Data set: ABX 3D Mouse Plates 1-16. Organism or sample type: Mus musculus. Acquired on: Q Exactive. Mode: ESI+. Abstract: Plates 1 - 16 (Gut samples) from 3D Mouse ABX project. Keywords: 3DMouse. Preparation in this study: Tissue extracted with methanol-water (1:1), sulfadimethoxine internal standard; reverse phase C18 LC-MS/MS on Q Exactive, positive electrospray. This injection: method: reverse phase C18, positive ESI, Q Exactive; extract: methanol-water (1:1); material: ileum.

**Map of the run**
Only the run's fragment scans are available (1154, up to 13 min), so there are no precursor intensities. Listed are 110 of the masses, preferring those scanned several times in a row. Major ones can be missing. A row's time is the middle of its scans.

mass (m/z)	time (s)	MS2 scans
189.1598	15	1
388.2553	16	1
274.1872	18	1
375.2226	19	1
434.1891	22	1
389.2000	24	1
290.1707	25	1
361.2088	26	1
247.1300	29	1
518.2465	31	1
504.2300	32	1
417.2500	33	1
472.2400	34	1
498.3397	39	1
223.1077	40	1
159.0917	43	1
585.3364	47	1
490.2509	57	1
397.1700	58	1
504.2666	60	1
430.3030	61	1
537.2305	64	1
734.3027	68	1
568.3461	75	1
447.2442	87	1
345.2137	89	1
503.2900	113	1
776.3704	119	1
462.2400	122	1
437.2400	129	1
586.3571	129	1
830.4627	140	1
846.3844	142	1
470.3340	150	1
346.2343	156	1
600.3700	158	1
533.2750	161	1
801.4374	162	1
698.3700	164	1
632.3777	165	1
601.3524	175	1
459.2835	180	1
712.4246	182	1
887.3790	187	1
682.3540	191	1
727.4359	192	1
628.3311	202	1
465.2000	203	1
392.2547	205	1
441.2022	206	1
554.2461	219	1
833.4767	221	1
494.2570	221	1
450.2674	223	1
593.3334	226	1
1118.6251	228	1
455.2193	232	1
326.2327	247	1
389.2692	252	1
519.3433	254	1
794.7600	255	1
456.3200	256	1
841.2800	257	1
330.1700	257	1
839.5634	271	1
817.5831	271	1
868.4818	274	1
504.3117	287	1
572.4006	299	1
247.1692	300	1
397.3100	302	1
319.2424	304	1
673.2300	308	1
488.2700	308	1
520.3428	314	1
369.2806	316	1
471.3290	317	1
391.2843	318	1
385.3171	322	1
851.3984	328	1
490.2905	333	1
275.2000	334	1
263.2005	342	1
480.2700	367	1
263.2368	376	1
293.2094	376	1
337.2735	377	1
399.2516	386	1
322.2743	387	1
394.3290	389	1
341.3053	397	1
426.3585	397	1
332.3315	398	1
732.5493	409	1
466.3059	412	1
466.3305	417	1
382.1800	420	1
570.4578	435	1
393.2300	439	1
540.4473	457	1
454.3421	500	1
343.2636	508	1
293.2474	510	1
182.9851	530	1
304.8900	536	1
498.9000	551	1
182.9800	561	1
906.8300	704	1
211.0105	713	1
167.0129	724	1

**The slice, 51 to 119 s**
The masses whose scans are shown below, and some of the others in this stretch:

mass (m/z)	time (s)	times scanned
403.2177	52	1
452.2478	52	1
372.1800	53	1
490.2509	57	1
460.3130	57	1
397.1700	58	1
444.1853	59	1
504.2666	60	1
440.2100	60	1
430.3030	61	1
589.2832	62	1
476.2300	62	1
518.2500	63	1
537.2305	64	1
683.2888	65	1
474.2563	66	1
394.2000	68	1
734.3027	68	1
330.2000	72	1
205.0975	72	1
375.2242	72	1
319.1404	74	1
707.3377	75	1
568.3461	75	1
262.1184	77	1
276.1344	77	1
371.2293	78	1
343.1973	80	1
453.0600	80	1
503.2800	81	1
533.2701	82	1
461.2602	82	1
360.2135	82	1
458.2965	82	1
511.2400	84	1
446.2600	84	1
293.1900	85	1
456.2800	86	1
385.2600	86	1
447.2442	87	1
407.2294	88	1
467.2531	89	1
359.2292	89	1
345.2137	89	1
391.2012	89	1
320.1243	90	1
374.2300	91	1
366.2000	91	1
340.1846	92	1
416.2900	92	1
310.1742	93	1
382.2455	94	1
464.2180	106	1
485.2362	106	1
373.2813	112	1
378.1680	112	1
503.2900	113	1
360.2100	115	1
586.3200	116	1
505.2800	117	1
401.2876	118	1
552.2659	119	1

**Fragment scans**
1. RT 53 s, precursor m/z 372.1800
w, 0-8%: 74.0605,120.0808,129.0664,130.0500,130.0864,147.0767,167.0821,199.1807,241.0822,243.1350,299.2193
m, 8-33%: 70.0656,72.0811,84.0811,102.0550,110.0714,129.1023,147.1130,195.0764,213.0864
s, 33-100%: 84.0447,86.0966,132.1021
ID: Fragments with one fitting formula: 167.0821 C8H11N2O2+, 147.1130 C6H15N2O2+, 147.0767 C5H11N2O3+, 132.1021 C6H14NO2+, 130.0864 C6H12NO2+, 130.0500 C5H8NO3+, 129.0664 C5H9N2O2+, 110.0714 C5H8N3+, 102.0550 C4H8NO2+, 86.0966 C5H12N+, 84.0811 C5H10N+, 84.0447 C4H6NO+, 72.0811 C4H10N+, 70.0656 C4H8N+. Possible markers: 86.0966 (leucine or isoleucine immonium), 84.0811 (lysine or pipecolate immonium), 84.0447 (glutamate or glutamine fragment).

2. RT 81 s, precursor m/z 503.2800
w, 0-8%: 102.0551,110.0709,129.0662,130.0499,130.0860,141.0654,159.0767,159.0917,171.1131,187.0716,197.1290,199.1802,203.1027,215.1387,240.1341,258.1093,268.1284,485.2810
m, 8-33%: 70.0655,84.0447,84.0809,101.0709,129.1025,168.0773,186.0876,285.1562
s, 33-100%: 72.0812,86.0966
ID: Fragments with one fitting formula: 171.1131 C8H15N2O2+, 168.0773 C7H10N3O2+, 159.0767 C6H11N2O3+, 141.0654 C6H9N2O2+, 101.0709 C4H9N2O+, 86.0966 C5H12N+, 84.0809 C5H10N+, 84.0447 C4H6NO+, 72.0812 C4H10N+, 70.0655 C4H8N+. Possible markers: 86.0966 (leucine or isoleucine immonium), 84.0809 (lysine or pipecolate immonium), 84.0447 (glutamate or glutamine fragment).

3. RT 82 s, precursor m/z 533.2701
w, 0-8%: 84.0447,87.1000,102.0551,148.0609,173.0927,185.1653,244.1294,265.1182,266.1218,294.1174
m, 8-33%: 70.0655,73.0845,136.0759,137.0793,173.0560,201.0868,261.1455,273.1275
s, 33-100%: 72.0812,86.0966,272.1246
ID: Tentative composition C25H37N6O7+. Another ion of the same compound would help confirm this. Estimated probability 0.65.
Peak assignments: m/z 70.0655 C4H8N+ | m/z 72.0812 C4H10N+ | m/z 86.0966 C5H12N+ | m/z 136.0759 C8H10NO+ | m/z 148.0609 C5H10NO4+ | m/z 173.0560 C6H9N2O4+ | m/z 201.0868 C8H13N2O4+ | m/z 244.1294 C10H18N3O4+ | m/z 265.1182 C13H17N2O4+ | m/z 272.1246 C11H18N3O5+

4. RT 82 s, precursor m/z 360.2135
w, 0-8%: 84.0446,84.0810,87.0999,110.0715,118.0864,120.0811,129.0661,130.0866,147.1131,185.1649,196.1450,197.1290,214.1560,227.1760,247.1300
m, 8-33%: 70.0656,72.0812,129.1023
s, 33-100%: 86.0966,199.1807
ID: C16H30N3O6+; most likely C16H29N3O6 as [M+H]+. No structure assigned. Estimated probability 0.96.
Candidates for C16H29N3O6 [M+H]+, with the chance of each: Ile-Ile-Asp, CCC(C)C(N)C(=O)NC(C(=O)NC(CC(=O)O)C(=O)O)C(C)CC 11% | Ile-Leu-Asp, CCC(C)C(N)C(=O)NC(CC(C)C)C(=O)NC(CC(=O)O)C(=O)O 9% | Leu-Ile-Asp, CCC(C)C(NC(=O)C(N)CC(C)C)C(=O)NC(CC(=O)O)C(=O)O 8% | Leu-Leu-Asp, CC(C)CC(N)C(=O)NC(CC(C)C)C(=O)NC(CC(=O)O)C(=O)O 6% | not listed 66%
Peak assignments: m/z 70.0656 C4H8N+ | m/z 72.0812 C4H10N+ | m/z 84.0446 C4H6NO+ | m/z 84.0810 C5H10N+ | m/z 86.0966 C5H12N+ | m/z 110.0715 C5H8N3+ | m/z 118.0864 C5H12NO2+ | m/z 130.0866 C6H12NO2+ | m/z 147.1131 C6H15N2O2+ | m/z 196.1450 C10H18N3O+ | m/z 197.1290 C10H17N2O2+ | m/z 199.1807 C11H23N2O+ | m/z 227.1760 C12H23N2O2+ | m/z 247.1300 C10H19N2O5+

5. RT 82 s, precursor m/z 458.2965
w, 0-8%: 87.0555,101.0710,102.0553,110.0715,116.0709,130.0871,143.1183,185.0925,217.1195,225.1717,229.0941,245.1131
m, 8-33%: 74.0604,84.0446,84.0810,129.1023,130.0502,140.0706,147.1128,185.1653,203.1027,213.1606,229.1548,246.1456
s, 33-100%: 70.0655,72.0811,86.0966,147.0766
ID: Tentative composition C21H40N5O6+. Another ion of the same compound would help confirm this. Estimated probability 0.65.
Peak assignments: m/z 70.0655 C4H8N+ | m/z 72.0811 C4H10N+ | m/z 74.0604 C3H8NO+ | m/z 84.0446 C4H6NO+ | m/z 84.0810 C5H10N+ | m/z 86.0966 C5H12N+ | m/z 87.0555 C3H7N2O+ | m/z 101.0710 C4H9N2O+ | m/z 102.0553 C4H8NO2+ | m/z 110.0715 C5H8N3+ | m/z 116.0709 C5H10NO2+ | m/z 130.0502 C5H8NO3+ | m/z 130.0871 C6H12NO2+ | m/z 140.0706 C7H10NO2+ | m/z 143.1183 C7H15N2O+ | m/z 147.0766 C5H11N2O3+ | m/z 147.1128 C6H15N2O2+ | m/z 185.0925 C8H13N2O3+ | m/z 185.1653 C10H21N2O+ | m/z 203.1027 C8H15N2O4+ | m/z 213.1606 C11H21N2O2+ | m/z 217.1195 C9H17N2O4+ | m/z 225.1717 C11H21N4O+ | m/z 229.0941 C8H13N4O4+ | m/z 229.1548 C11H21N2O3+ | m/z 245.1131 C10H17N2O5+ | m/z 246.1456 C10H20N3O4+

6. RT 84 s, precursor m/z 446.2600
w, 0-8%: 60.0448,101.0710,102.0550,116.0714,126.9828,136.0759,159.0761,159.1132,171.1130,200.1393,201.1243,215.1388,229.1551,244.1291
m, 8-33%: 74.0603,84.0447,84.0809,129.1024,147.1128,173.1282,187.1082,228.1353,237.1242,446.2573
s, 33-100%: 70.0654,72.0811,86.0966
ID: C19H36N5O7+; most likely C19H35N5O7 as [M+H]+. No structure assigned. This scan alone may not settle the call. Estimated probability 0.88.
Candidates for C19H35N5O7 [M+H]+, with the chance of each: CC(C)CC(NC(=O)C(CO)NC(=O)C(CCC(N)=O)NC(=O)C(N)C(C)C)C(=O)O (in silico) 8% | CCC(C)C(NC(=O)C(CO)NC(=O)C(CCC(N)=O)NC(=O)C(N)C(C)C)C(=O)O (in silico) 4% | not listed 88%
Peak assignments: m/z 70.0654 C4H8N+ | m/z 72.0811 C4H10N+ | m/z 74.0603 C3H8NO+ | m/z 84.0447 C4H6NO+ | m/z 84.0809 C5H10N+ | m/z 86.0966 C5H12N+ | m/z 101.0710 C4H9N2O+ | m/z 102.0550 C4H8NO2+ | m/z 116.0714 C5H10NO2+ | m/z 136.0759 C8H10NO+ | m/z 147.1128 C6H15N2O2+ | m/z 159.1132 C7H15N2O2+ | m/z 171.1130 C8H15N2O2+ | m/z 173.1282 C8H17N2O2+ | m/z 187.1082 C8H15N2O3+ | m/z 200.1393 C9H18N3O2+ | m/z 201.1243 C9H17N2O3+ | m/z 215.1388 C10H19N2O3+ | m/z 228.1353 C10H18N3O3+ | m/z 229.1551 C11H21N2O3+ | m/z 237.1242 C12H17N2O3+ | m/z 244.1291 C10H18N3O4+ | m/z 446.2573 precursor

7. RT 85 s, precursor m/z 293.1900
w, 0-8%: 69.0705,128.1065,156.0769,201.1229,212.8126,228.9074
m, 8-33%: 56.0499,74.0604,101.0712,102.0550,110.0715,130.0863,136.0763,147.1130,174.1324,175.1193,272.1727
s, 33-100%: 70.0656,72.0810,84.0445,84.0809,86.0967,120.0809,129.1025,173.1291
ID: Fragments with one fitting formula: 173.1291 C8H17N2O2+, 147.1130 C6H15N2O2+, 130.0863 C6H12NO2+, 102.0550 C4H8NO2+, 101.0712 C4H9N2O+, 86.0967 C5H12N+, 84.0809 C5H10N+, 84.0445 C4H6NO+, 74.0604 C3H8NO+, 72.0810 C4H10N+, 70.0656 C4H8N+, 69.0705 C5H9+, 56.0499 C3H6N+. Possible markers: 86.0967 (leucine or isoleucine immonium), 84.0809 (lysine or pipecolate immonium), 84.0445 (glutamate or glutamine fragment).

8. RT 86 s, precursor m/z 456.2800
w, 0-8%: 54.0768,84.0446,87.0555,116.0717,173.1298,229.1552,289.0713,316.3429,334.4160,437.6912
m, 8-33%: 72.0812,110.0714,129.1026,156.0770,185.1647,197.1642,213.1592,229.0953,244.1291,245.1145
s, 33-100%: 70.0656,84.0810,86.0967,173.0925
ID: Tentative composition C21H38N5O6+. Estimated probability 0.65.
Peak assignments: m/z 70.0656 C4H8N+ | m/z 72.0812 C4H10N+ | m/z 84.0446 C4H6NO+ | m/z 84.0810 C5H10N+ | m/z 86.0967 C5H12N+ | m/z 87.0555 C3H7N2O+ | m/z 110.0714 C5H8N3+ | m/z 116.0717 C5H10NO2+ | m/z 156.0770 C6H10N3O2+ | m/z 173.0925 C7H13N2O3+ | m/z 185.1647 C10H21N2O+ | m/z 197.1642 C11H21N2O+ | m/z 213.1592 C11H21N2O2+ | m/z 229.1552 C11H21N2O3+ | m/z 244.1291 C10H18N3O4+ | m/z 245.1145 C10H17N2O5+

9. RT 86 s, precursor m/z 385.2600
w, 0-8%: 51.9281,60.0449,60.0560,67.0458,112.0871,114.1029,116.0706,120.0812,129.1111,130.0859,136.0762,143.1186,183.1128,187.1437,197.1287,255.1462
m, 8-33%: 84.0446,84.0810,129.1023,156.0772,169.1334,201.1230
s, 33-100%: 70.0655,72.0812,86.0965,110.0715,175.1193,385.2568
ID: Fragments with one fitting formula: 156.0772 C6H10N3O2+, 143.1186 C7H15N2O+, 136.0762 C8H10NO+, 120.0812 C8H10N+, 116.0706 C5H10NO2+, 112.0871 C5H10N3+, 110.0715 C5H8N3+, 86.0965 C5H12N+, 84.0810 C5H10N+, 84.0446 C4H6NO+, 72.0812 C4H10N+, 70.0655 C4H8N+. Possible markers: 110.0715 (histidine immonium), 86.0965 (leucine or isoleucine immonium), 84.0810 (lysine or pipecolate immonium). Candidate ion formulas, none certain: C22H33N4O2+ 0.42.

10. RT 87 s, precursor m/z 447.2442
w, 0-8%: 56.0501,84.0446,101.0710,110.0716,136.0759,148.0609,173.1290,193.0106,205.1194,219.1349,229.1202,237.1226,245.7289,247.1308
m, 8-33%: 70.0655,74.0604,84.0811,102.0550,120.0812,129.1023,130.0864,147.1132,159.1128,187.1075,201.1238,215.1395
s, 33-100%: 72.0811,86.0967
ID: C19H35N4O8+; most likely C19H34N4O8 as [M+H]+. No structure assigned. This scan alone may not settle the call. Estimated probability 0.80.
Candidates for C19H34N4O8 [M+H]+, with the chance of each: CCC(C)C(N)C(=O)NC(C(=O)NC(C(=O)NC(CC(=O)O)C(=O)O)C(C)C)C(C)O (in silico) 10% | not listed 90%
Peak assignments: m/z 56.0501 C3H6N+ | m/z 70.0655 C4H8N+ | m/z 72.0811 C4H10N+ | m/z 74.0604 C3H8NO+ | m/z 84.0446 C4H6NO+ | m/z 84.0811 C5H10N+ | m/z 86.0967 C5H12N+ | m/z 101.0710 C4H9N2O+ | m/z 102.0550 C4H8NO2+ | m/z 110.0716 C5H8N3+ | m/z 120.0812 C8H10N+ | m/z 130.0864 C6H12NO2+ | m/z 136.0759 C8H10NO+ | m/z 147.1132 C6H15N2O2+ | m/z 148.0609 C5H10NO4+ | m/z 159.1128 C7H15N2O2+ | m/z 173.1290 C8H17N2O2+ | m/z 187.1075 C8H15N2O3+ | m/z 201.1238 C9H17N2O3+ | m/z 205.1194 C8H17N2O4+ | m/z 215.1395 C10H19N2O3+ | m/z 219.1349 C9H19N2O4+

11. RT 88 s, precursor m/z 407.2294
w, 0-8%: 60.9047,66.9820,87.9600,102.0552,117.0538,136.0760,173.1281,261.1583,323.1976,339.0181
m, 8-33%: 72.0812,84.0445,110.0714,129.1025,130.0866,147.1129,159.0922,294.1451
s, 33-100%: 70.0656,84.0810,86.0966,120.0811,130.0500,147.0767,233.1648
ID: [M+H]+ of C20H30N4O5; a weak lead is Leu-Phe-Gln, CC(C)CC(N)C(=O)NC(Cc1ccccc1)C(=O)NC(CCC(N)=O)C(=O)O or something close to it. Estimated probability 0.53. Class: Polypeptides.
Candidates for C20H30N4O5 [M+H]+, with the chance of each: Leu-Phe-Gln, CC(C)CC(N)C(=O)NC(Cc1ccccc1)C(=O)NC(CCC(N)=O)C(=O)O 21% | Ile-Phe-Gln, CCC(C)C(N)C(=O)NC(Cc1ccccc1)C(=O)NC(CCC(N)=O)C(=O)O 18% | not listed 61%
Peak assignments: m/z 70.0656 C4H8N+ | m/z 72.0812 C4H10N+ | m/z 84.0445 C4H6NO+ | m/z 84.0810 C5H10N+ | m/z 86.0966 C5H12N+ | m/z 102.0552 C4H8NO2+ | m/z 110.0714 C5H8N3+ | m/z 120.0811 C8H10N+ | m/z 130.0500 C5H8NO3+ | m/z 130.0866 C6H12NO2+ | m/z 136.0760 C8H10NO+ | m/z 147.0767 C5H11N2O3+ | m/z 147.1129 C6H15N2O2+ | m/z 159.0922 C10H11N2+ | m/z 173.1281 C8H17N2O2+ | m/z 233.1648 C14H21N2O+ | m/z 294.1451 C14H20N3O4+ | m/z 323.1976 C17H27N2O4+

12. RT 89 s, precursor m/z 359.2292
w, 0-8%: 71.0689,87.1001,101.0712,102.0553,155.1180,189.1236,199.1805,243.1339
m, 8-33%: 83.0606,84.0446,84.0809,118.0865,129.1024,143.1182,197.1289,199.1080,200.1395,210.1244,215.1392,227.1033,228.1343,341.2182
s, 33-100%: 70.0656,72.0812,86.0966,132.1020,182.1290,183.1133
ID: [M+H]+ of C16H30N4O5; a weak lead is Gln-Val-Leu, CC(C)CC(NC(=O)C(NC(=O)C(N)CCC(N)=O)C(C)C)C(=O)O or something close to it. Estimated probability 0.51.
Candidates for C16H30N4O5 [M+H]+, with the chance of each: Gln-Val-Leu, CC(C)CC(NC(=O)C(NC(=O)C(N)CCC(N)=O)C(C)C)C(=O)O 18% | Gln-Val-Ile, CCC(C)C(NC(=O)C(NC(=O)C(N)CCC(N)=O)C(C)C)C(=O)O 10% | Gln-Leu-Val, CC(C)CC(NC(=O)C(N)CCC(N)=O)C(=O)NC(C(=O)O)C(C)C 5% | not listed 67%
Peak assignments: m/z 70.0656 C4H8N+ | m/z 72.0812 C4H10N+ | m/z 83.0606 C4H7N2+ | m/z 84.0446 C4H6NO+ | m/z 84.0809 C5H10N+ | m/z 86.0966 C5H12N+ | m/z 101.0712 C4H9N2O+ | m/z 102.0553 C4H8NO2+ | m/z 118.0865 C5H12NO2+ | m/z 132.1020 C6H14NO2+ | m/z 143.1182 C7H15N2O+ | m/z 155.1180 C8H15N2O+ | m/z 182.1290 C9H16N3O+ | m/z 183.1133 C9H15N2O2+ | m/z 189.1236 C8H17N2O3+ | m/z 197.1289 C10H17N2O2+ | m/z 199.1080 C9H15N2O3+ | m/z 199.1805 C11H23N2O+ | m/z 200.1395 C9H18N3O2+ | m/z 210.1244 C10H16N3O2+ | m/z 215.1392 C10H19N2O3+ | m/z 227.1033 C10H15N2O4+ | m/z 228.1343 C10H18N3O3+ | m/z 243.1339 C11H19N2O4+ | m/z 341.2182 C16H29N4O4+

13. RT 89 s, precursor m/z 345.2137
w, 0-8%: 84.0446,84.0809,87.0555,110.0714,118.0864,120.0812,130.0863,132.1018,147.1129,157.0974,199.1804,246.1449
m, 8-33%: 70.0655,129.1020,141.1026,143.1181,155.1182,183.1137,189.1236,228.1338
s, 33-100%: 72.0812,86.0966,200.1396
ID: [M+H]+ of C15H28N4O5; a weak lead is Asn-Ile-Val, CCC(C)C(NC(=O)C(N)CC(N)=O)C(=O)NC(C(=O)O)C(C)C or something close to it. Estimated probability 0.52.
Candidates for C15H28N4O5 [M+H]+, with the chance of each: Asn-Ile-Val, CCC(C)C(NC(=O)C(N)CC(N)=O)C(=O)NC(C(=O)O)C(C)C 29% | Asn-Leu-Val, CC(C)CC(NC(=O)C(N)CC(N)=O)C(=O)NC(C(=O)O)C(C)C 7% | not listed 64%
Peak assignments: m/z 70.0655 C4H8N+ | m/z 72.0812 C4H10N+ | m/z 84.0446 C4H6NO+ | m/z 84.0809 C5H10N+ | m/z 86.0966 C5H12N+ | m/z 118.0864 C5H12NO2+ | m/z 130.0863 C6H12NO2+ | m/z 132.1018 C6H14NO2+ | m/z 141.1026 C7H13N2O+ | m/z 143.1181 C7H15N2O+ | m/z 155.1182 C8H15N2O+ | m/z 157.0974 C7H13N2O2+ | m/z 183.1137 C9H15N2O2+ | m/z 189.1236 C8H17N2O3+ | m/z 199.1804 C11H23N2O+ | m/z 200.1396 C9H18N3O2+ | m/z 228.1338 C10H18N3O3+ | m/z 246.1449 C10H20N3O4+

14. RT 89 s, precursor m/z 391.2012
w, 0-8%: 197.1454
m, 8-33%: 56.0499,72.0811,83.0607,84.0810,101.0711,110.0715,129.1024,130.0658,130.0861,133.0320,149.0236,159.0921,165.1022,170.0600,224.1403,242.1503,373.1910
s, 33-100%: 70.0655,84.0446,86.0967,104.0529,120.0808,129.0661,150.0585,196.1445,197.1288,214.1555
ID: [M+H]+ of C16H30N4O5S; a weak lead is Gln-Leu-Met, CSCCC(NC(=O)C(CC(C)C)NC(=O)C(N)CCC(N)=O)C(=O)O or something close to it. Estimated probability 0.52.
Candidates for C16H30N4O5S [M+H]+, with the chance of each: Gln-Leu-Met, CSCCC(NC(=O)C(CC(C)C)NC(=O)C(N)CCC(N)=O)C(=O)O 18% | Gln-Ile-Met, CCC(C)C(NC(=O)C(N)CCC(N)=O)C(=O)NC(CCSC)C(=O)O 14% | not listed 68%
Peak assignments: m/z 56.0499 C3H6N+ | m/z 70.0655 C4H8N+ | m/z 72.0811 C4H10N+ | m/z 83.0607 C4H7N2+ | m/z 84.0446 C4H6NO+ | m/z 84.0810 C5H10N+ | m/z 86.0967 C5H12N+ | m/z 101.0711 C4H9N2O+ | m/z 104.0529 C4H10NS+ | m/z 110.0715 C5H8N3+ | m/z 120.0808 C8H10N+ | m/z 129.0661 C5H9N2O2+ | m/z 130.0658 C9H8N+ | m/z 130.0861 C6H12NO2+ | m/z 133.0320 C5H9O2S+ | m/z 149.0236 C8H5O3+ | m/z 150.0585 C5H12NO2S+ | m/z 159.0921 C10H11N2+ | m/z 165.1022 C9H13N2O+ | m/z 196.1445 C10H18N3O+ | m/z 197.1288 C10H17N2O2+ | m/z 214.1555 C10H20N3O2+ | m/z 224.1403 C11H18N3O2+ | m/z 242.1503 C11H20N3O3+ | m/z 373.1910 C16H29N4O4S+

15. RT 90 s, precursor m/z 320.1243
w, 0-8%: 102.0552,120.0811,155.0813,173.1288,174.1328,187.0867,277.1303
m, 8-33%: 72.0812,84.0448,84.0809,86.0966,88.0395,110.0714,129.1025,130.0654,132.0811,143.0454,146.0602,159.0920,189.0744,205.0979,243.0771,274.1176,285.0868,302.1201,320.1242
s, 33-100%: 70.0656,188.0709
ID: Likely aspartyltryptophan, NC(CC(=O)O)C(=O)NC(Cc1c[nH]c2ccccc12)C(=O)O or a close isomer (C15H17N3O5, [M+H]+). Estimated probability 0.72. Class: Carboxylic acids and derivatives.
Peak assignments: m/z 70.0656 C4H8N+ | m/z 72.0812 C4H10N+ | m/z 84.0448 C4H6NO+ | m/z 84.0809 C5H10N+ | m/z 86.0966 C5H12N+ | m/z 88.0395 C3H6NO2+ | m/z 110.0714 C5H8N3+ | m/z 120.0811 C8H10N+ | m/z 130.0654 C9H8N+ | m/z 132.0811 C9H10N+ | m/z 143.0454 C5H7N2O3+ | m/z 146.0602 C9H8NO+ | m/z 155.0813 C7H11N2O2+ | m/z 159.0920 C10H11N2+ | m/z 188.0709 C11H10NO2+ | m/z 205.0979 C11H13N2O2+ | m/z 243.0771 C13H11N2O3+ | m/z 285.0868 C15H13N2O4+ | m/z 320.1242 precursor

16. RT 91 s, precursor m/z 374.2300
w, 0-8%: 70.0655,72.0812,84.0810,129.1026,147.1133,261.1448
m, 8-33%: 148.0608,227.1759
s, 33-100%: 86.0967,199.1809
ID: [M+H]+ of C17H31N3O6; a weak lead is Ile-Ile-Glu, CCC(C)C(N)C(=O)NC(C(=O)NC(CCC(=O)O)C(=O)O)C(C)CC or something close to it. Estimated probability 0.51.
Candidates for C17H31N3O6 [M+H]+, with the chance of each: Ile-Ile-Glu, CCC(C)C(N)C(=O)NC(C(=O)NC(CCC(=O)O)C(=O)O)C(C)CC 17% | Leu-Leu-Glu, CC(C)CC(N)C(=O)NC(CC(C)C)C(=O)NC(CCC(=O)O)C(=O)O 10% | Ile-Leu-Glu, CCC(C)C(N)C(=O)NC(CC(C)C)C(=O)NC(CCC(=O)O)C(=O)O 7% | Leu-Ile-Glu, CCC(C)C(NC(=O)C(N)CC(C)C)C(=O)NC(CCC(=O)O)C(=O)O 5% | not listed 61%
Peak assignments: m/z 72.0812 C4H10N+ | m/z 84.0810 C5H10N+ | m/z 86.0967 C5H12N+ | m/z 148.0608 C5H10NO4+ | m/z 199.1809 C11H23N2O+ | m/z 227.1759 C12H23N2O2+ | m/z 261.1448 C11H21N2O5+

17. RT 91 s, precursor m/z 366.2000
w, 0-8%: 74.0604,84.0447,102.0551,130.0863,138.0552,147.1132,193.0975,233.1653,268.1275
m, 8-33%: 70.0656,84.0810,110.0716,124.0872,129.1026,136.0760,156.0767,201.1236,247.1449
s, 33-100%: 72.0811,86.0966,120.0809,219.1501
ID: Tentative composition C16H29N3NaO5+. Another ion of the same compound would help confirm this. Estimated probability 0.69.
Peak assignments: m/z 70.0656 C4H8N+ | m/z 72.0811 C4H10N+ | m/z 74.0604 C3H8NO+ | m/z 84.0447 C4H6NO+ | m/z 84.0810 C5H10N+ | m/z 86.0966 C5H12N+ | m/z 102.0551 C4H8NO2+ | m/z 110.0716 C5H8N3+ | m/z 120.0809 C8H10N+ | m/z 124.0872 C6H10N3+ | m/z 130.0863 C6H12NO2+ | m/z 136.0760 C8H10NO+ | m/z 138.0552 C7H8NO2+ | m/z 147.1132 C6H15N2O2+ | m/z 156.0767 C6H10N3O2+ | m/z 193.0975 C10H13N2O2+ | m/z 201.1236 C9H17N2O3+ | m/z 219.1501 C13H19N2O+ | m/z 247.1449 C14H19N2O2+ | m/z 268.1275 C10H19N3NaO4+

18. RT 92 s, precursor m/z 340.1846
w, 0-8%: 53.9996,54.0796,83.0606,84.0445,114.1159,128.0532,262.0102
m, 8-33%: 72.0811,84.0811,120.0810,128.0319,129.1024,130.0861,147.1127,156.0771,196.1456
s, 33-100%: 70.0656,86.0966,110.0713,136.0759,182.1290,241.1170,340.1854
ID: C14H27N3NaO5+; most likely C14H27N3O5 as [M+Na]+. No structure assigned. Estimated probability 0.72.
Peak assignments: m/z 70.0656 C4H8N+ | m/z 72.0811 C4H10N+ | m/z 83.0606 C4H7N2+ | m/z 84.0445 C4H6NO+ | m/z 84.0811 C5H10N+ | m/z 86.0966 C5H12N+ | m/z 110.0713 C5H8N3+ | m/z 120.0810 C8H10N+ | m/z 128.0319 C3H7NNaO3+ | m/z 130.0861 C6H12NO2+ | m/z 136.0759 C8H10NO+ | m/z 147.1127 C6H15N2O2+ | m/z 156.0771 C6H10N3O2+ | m/z 182.1290 C9H16N3O+ | m/z 196.1456 C10H18N3O+ | m/z 241.1170 C9H18N2NaO4+ | m/z 340.1854 precursor

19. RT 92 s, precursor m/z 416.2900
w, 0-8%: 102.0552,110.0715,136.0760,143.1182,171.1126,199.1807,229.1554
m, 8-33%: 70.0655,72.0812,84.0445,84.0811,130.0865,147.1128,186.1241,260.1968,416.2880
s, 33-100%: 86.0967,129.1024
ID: Fragments with one fitting formula: 147.1128 C6H15N2O2+, 136.0760 C8H10NO+, 130.0865 C6H12NO2+, 86.0967 C5H12N+, 84.0811 C5H10N+, 84.0445 C4H6NO+, 72.0812 C4H10N+, 70.0655 C4H8N+. Possible markers: 86.0967 (leucine or isoleucine immonium), 70.0655 (proline immonium). Candidate ion formulas, none certain: C24H38N3O3+ 0.20.

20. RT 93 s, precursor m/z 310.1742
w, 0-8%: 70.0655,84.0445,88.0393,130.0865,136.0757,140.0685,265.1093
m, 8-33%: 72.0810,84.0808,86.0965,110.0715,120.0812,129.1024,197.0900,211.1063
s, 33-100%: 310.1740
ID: C13H25N3NaO4+; most likely C13H25N3O4 as [M+Na]+. No structure assigned. Estimated probability 0.89.
Candidates for C13H25N3O4 [M+Na]+, with the chance of each: Ile-Gly-Val, CCC(C)C(N)C(=O)NCC(=O)NC(C(=O)O)C(C)C 13% | not listed 87%
Peak assignments: m/z 70.0655 C4H8N+ | m/z 72.0810 C4H10N+ | m/z 84.0445 C4H6NO+ | m/z 84.0808 C5H10N+ | m/z 86.0965 C5H12N+ | m/z 88.0393 C3H6NO2+ | m/z 110.0715 C5H8N3+ | m/z 120.0812 C8H10N+ | m/z 130.0865 C6H12NO2+ | m/z 136.0757 C8H10NO+ | m/z 140.0685 C5H11NNaO2+ | m/z 197.0900 C7H14N2NaO3+ | m/z 211.1063 C8H16N2NaO3+ | m/z 310.1740 precursor

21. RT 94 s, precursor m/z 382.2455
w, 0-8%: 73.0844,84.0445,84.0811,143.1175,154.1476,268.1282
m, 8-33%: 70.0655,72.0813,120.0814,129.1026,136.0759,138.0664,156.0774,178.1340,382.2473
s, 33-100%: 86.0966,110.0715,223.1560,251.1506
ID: [M+H]+ of C18H31N5O4; a weak lead is CCC(C)C(NC(=O)C(Cc1cnc[nH]1)NC(=O)C(N)CC(C)C)C(=O)O or something close to it. Estimated probability 0.52. Class: Polypeptides.
Peak assignments: m/z 70.0655 C4H8N+ | m/z 72.0813 C4H10N+ | m/z 84.0811 C5H10N+ | m/z 86.0966 C5H12N+ | m/z 110.0715 C5H8N3+ | m/z 120.0814 C8H10N+ | m/z 136.0759 C8H10NO+ | m/z 138.0664 C6H8N3O+ | m/z 156.0774 C6H10N3O2+ | m/z 178.1340 C10H16N3+ | m/z 223.1560 C11H19N4O+ | m/z 251.1506 C12H19N4O2+ | m/z 382.2473 precursor

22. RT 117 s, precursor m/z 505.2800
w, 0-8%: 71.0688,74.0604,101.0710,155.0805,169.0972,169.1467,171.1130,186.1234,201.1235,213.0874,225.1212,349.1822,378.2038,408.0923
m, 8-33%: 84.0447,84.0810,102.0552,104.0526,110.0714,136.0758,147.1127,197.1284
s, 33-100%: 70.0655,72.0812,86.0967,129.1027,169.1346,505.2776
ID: Fragments with one fitting formula: 171.1130 C8H15N2O2+, 169.0972 C8H13N2O2+, 147.1127 C6H15N2O2+, 136.0758 C8H10NO+, 110.0714 C5H8N3+, 102.0552 C4H8NO2+, 101.0710 C4H9N2O+, 86.0967 C5H12N+, 84.0810 C5H10N+, 84.0447 C4H6NO+, 74.0604 C3H8NO+, 72.0812 C4H10N+, 70.0655 C4H8N+. Possible markers: 136.0758 (tyrosine immonium), 110.0714 (histidine immonium), 86.0967 (leucine or isoleucine immonium).

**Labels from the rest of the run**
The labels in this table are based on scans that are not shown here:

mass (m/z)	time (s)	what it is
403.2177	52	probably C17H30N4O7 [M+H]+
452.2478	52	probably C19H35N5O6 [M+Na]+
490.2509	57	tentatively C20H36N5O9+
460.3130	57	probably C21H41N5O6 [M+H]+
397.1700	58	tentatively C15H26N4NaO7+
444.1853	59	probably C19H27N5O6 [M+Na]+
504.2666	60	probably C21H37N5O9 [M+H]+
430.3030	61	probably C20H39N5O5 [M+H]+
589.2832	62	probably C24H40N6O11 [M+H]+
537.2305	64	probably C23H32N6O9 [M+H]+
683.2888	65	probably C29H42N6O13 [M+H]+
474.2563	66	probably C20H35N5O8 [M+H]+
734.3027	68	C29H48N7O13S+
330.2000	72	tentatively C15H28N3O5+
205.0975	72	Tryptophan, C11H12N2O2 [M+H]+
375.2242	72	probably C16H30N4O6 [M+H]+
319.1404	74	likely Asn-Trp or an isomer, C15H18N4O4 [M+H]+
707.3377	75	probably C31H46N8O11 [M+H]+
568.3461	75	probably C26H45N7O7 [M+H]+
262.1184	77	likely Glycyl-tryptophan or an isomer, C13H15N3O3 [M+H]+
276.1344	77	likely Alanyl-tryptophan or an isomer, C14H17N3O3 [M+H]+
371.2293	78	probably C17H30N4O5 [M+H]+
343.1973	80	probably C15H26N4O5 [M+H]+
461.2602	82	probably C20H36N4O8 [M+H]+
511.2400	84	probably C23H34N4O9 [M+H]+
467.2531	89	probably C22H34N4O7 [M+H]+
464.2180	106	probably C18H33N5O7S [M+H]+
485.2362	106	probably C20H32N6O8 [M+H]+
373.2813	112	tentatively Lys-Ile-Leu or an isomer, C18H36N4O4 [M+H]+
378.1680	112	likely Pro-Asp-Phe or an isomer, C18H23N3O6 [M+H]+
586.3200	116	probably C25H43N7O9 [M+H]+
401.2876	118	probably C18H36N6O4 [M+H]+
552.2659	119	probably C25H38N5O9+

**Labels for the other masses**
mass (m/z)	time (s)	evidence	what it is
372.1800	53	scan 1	no label
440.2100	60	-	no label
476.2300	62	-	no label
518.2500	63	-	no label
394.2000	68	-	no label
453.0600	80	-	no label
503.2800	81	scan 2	no label
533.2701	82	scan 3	tentatively C25H37N6O7+
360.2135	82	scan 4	probably C16H29N3O6 [M+H]+
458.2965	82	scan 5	tentatively C21H40N5O6+
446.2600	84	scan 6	probably C19H35N5O7 [M+H]+
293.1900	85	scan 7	no label
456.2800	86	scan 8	tentatively C21H38N5O6+
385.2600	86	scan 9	no label
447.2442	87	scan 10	probably C19H34N4O8 [M+H]+
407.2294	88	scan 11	tentatively Leu-Phe-Gln or an isomer, C20H30N4O5 [M+H]+
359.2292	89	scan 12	tentatively Gln-Val-Leu or an isomer, C16H30N4O5 [M+H]+
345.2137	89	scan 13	tentatively Asn-Ile-Val or an isomer, C15H28N4O5 [M+H]+
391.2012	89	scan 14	tentatively Gln-Leu-Met or an isomer, C16H30N4O5S [M+H]+
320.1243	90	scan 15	likely aspartyltryptophan or an isomer, C15H17N3O5 [M+H]+
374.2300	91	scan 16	tentatively Ile-Ile-Glu or an isomer, C17H31N3O6 [M+H]+
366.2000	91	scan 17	tentatively C16H29N3NaO5+
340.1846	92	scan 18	probably C14H27N3O5 [M+Na]+
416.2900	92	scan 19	no label
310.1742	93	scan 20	probably C13H25N3O4 [M+Na]+
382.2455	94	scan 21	tentatively CCC(C)C(NC(=O)C(Cc1cnc[nH]1)NC(=O)C(N)CC(C)C)C(=O)O or an isomer, C18H31N5O4 [M+H]+
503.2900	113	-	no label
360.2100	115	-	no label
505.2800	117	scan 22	no label